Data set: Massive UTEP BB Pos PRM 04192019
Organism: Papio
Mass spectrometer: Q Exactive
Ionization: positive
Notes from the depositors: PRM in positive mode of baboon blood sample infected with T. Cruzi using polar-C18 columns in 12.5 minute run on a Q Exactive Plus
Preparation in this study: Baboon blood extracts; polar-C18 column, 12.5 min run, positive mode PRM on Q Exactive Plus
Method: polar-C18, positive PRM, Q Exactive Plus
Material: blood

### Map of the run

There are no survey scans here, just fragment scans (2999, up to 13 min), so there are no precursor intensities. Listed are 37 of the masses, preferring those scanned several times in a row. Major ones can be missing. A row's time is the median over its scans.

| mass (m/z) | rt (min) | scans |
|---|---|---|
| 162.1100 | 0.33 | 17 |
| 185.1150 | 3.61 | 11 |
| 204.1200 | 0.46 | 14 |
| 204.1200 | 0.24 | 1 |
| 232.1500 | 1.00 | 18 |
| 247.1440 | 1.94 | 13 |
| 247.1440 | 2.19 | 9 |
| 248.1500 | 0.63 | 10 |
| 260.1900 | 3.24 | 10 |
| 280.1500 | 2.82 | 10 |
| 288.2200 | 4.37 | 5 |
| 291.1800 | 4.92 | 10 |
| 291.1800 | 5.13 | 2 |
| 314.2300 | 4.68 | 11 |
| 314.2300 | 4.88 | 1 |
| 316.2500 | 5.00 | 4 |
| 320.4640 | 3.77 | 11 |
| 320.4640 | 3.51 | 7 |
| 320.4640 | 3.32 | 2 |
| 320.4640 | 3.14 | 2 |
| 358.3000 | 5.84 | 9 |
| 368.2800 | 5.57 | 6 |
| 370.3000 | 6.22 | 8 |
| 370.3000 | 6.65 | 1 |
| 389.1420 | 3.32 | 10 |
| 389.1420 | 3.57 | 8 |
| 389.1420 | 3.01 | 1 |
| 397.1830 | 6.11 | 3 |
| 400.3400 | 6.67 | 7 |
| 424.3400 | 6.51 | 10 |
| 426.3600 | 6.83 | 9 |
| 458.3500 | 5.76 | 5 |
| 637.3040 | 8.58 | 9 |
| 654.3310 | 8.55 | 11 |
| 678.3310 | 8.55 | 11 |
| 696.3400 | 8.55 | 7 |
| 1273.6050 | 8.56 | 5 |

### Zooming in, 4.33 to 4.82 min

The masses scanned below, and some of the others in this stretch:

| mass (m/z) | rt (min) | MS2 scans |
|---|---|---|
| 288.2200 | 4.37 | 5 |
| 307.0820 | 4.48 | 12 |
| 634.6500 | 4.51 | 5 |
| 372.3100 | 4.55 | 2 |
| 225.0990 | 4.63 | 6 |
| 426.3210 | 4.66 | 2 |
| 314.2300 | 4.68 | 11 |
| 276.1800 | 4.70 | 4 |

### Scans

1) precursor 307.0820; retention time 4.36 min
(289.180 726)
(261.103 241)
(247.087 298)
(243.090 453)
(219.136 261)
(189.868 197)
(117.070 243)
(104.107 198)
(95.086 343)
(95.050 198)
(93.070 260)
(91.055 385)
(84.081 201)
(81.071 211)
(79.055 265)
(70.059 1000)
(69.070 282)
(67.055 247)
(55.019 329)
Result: Best ion formula, uncertain: C16H11N4O3+. A better scan would help confirm this.

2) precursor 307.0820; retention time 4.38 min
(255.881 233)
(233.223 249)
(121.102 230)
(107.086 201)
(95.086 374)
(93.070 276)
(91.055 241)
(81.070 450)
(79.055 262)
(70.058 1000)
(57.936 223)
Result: The ion is C16H11N4O3+. A better scan would help confirm this.

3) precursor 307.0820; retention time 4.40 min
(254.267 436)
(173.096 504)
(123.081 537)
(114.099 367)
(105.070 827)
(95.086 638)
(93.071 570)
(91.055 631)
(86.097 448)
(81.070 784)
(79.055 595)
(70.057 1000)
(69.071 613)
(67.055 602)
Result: Best ion formula, uncertain: C16H11N4O3+. A better scan would help confirm this.

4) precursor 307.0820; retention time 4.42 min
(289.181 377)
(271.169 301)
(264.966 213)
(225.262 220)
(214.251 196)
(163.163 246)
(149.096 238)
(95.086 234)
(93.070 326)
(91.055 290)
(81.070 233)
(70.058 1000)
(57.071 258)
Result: Best ion formula, uncertain: C16H11N4O3+. A better scan would help confirm this.

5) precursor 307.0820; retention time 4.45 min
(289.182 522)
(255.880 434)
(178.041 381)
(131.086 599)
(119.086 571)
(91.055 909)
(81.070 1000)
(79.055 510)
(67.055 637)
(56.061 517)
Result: Best ion formula, uncertain: C16H11N4O3+. The call may need more than this one scan.

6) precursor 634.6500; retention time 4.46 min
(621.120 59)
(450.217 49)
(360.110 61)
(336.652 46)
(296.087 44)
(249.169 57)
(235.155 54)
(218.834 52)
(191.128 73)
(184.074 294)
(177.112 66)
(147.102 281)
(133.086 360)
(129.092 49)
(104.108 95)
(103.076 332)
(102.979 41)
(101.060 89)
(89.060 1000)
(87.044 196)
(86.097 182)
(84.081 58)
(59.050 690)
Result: Small ions: 104.108 C5H14NO+, 89.060 C4H9O2+, 87.044 C4H7O2+, 86.097 C5H12N+, 84.081 C5H10N+, 59.050 C3H7O+. Formula: undetermined. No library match.

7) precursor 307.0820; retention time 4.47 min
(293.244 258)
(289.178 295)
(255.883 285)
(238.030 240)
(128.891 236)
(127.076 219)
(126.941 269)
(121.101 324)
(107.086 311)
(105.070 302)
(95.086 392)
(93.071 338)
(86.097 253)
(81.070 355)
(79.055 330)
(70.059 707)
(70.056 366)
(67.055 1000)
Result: Small ions: 107.086 C8H11+, 105.070 C8H9+, 95.086 C7H11+, 93.071 C7H9+, 86.097 C5H12N+, 81.070 C6H9+, 79.055 C6H7+, 67.055 C5H7+. Formula: undetermined. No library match.

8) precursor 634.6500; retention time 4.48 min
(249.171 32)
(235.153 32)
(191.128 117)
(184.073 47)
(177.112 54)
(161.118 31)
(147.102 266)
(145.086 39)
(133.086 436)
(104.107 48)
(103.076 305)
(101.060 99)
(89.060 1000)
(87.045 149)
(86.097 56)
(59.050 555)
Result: Small ions: 89.060 C4H9O2+, 87.045 C4H7O2+, 86.097 C5H12N+, 59.050 C3H7O+. Formula: undetermined. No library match.

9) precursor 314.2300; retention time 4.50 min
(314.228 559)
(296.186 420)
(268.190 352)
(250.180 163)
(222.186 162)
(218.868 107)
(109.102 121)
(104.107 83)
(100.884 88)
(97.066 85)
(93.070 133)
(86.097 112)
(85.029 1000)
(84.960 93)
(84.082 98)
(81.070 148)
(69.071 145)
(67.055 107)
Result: Best ion formula, uncertain: C17H32NO4+. (p = 0.76).
Peaks:
268.190: C15H26NO3+
250.180: C15H24NO2+
222.186: C14H24NO+
109.102: C8H13+
104.107: C5H14NO+
97.066: C6H9O+
93.070: C7H9+
86.097: C5H12N+
85.029: C4H5O2+
84.082: C5H10N+
81.070: C6H9+
69.071: C5H9+
67.055: C5H7+

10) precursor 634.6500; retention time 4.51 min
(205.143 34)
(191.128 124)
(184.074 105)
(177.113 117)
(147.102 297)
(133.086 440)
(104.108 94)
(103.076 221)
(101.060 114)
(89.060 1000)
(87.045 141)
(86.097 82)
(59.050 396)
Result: Small ions: 104.108 C5H14NO+, 89.060 C4H9O2+, 87.045 C4H7O2+, 86.097 C5H12N+, 59.050 C3H7O+. Formula: undetermined. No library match.

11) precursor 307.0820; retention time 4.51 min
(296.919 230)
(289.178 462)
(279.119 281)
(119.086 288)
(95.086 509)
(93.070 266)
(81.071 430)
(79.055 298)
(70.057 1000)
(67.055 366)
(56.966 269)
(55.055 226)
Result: Small ions: 119.086 C9H11+, 95.086 C7H11+, 93.070 C7H9+, 81.071 C6H9+, 79.055 C6H7+, 67.055 C5H7+, 55.055 C4H7+. Formula: undetermined. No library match.

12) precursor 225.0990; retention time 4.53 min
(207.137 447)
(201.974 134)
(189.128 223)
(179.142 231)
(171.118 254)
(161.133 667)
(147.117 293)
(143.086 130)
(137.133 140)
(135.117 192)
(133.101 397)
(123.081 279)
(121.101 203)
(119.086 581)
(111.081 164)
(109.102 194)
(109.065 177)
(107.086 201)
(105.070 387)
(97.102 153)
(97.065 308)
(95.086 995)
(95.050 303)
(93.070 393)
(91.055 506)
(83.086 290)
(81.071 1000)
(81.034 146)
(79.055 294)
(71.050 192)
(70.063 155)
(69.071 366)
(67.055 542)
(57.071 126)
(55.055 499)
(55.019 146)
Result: Small ions: 143.086 C11H11+, 133.101 C10H13+, 121.101 C9H13+, 119.086 C9H11+, 109.102 C8H13+, 107.086 C8H11+, 105.070 C8H9+, 95.086 C7H11+, 93.070 C7H9+, 91.055 C7H7+, 83.086 C6H11+, 81.071 C6H9+, 79.055 C6H7+, 69.071 C5H9+, 67.055 C5H7+, 57.071 C4H9+, 55.055 C4H7+, 55.019 C3H3O+. Formula: undetermined. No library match.

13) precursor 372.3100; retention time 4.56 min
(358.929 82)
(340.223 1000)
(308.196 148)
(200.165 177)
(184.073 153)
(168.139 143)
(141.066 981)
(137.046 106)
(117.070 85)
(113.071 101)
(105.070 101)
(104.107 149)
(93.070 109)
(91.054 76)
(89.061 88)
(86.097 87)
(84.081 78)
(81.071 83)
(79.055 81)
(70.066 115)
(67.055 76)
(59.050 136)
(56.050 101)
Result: Best ion formula, uncertain: C21H42NO4+. A better scan would help confirm this.

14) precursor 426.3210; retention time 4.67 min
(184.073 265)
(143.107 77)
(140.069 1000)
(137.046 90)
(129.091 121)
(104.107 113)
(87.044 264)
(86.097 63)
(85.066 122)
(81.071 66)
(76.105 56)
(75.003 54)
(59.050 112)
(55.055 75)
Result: Best ion formula, uncertain: C24H44NO5+. A better scan would help confirm this. Much of the strong signal is not assigned to this ion.

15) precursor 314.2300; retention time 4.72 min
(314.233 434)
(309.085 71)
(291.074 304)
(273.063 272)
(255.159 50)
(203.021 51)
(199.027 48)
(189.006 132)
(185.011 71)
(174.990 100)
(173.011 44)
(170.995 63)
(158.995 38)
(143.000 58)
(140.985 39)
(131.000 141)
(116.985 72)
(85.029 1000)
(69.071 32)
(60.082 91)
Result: Best ion formula, uncertain: C17H32NO4+. (p = 0.78).
Peaks:
314.233: C17H32NO4+ (precursor)
255.159: C14H23O4+
85.029: C4H5O2+
60.082: C3H10N+

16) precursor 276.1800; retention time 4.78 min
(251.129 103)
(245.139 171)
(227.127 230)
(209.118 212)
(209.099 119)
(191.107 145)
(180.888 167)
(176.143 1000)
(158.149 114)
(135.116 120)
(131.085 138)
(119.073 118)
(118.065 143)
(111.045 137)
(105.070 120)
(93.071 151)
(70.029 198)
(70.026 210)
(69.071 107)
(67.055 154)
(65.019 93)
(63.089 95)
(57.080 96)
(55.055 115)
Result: Best ion formula, uncertain: C13H26NO5+. A better scan would help confirm this. (p = 0.86).
Peaks:
245.139: C12H21O5+
227.127: C12H19O4+
209.118: C12H17O3+
191.107: C12H15O2+
176.143: C12H18N+
135.116: C10H15+
131.085: C10H11+
118.065: C8H8N+
111.045: C6H7O2+
105.070: C8H9+
93.071: C7H9+
70.029: C3H4NO+
69.071: C5H9+
67.055: C5H7+
55.055: C4H7+

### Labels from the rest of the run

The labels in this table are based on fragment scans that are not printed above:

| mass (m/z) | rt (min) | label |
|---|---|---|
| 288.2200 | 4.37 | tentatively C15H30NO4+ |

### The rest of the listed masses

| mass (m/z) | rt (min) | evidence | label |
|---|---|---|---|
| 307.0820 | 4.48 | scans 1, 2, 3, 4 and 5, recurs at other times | tentatively C16H11N4O3+ (perhaps background, or a peak's tail) |
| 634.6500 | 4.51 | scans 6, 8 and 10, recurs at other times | no label (perhaps background, or a peak's tail) |
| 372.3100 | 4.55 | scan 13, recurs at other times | tentatively C21H42NO4+ (perhaps background, or a peak's tail) |
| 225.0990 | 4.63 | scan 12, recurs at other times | no label (perhaps background, or a peak's tail) |
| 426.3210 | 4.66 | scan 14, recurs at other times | tentatively C24H44NO5+ (the spectrum may be mixed) (perhaps background, or a peak's tail) |
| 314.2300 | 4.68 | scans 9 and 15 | tentatively C17H32NO4+ |
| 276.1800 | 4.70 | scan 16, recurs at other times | tentatively C13H26NO5+ (perhaps background, or a peak's tail) |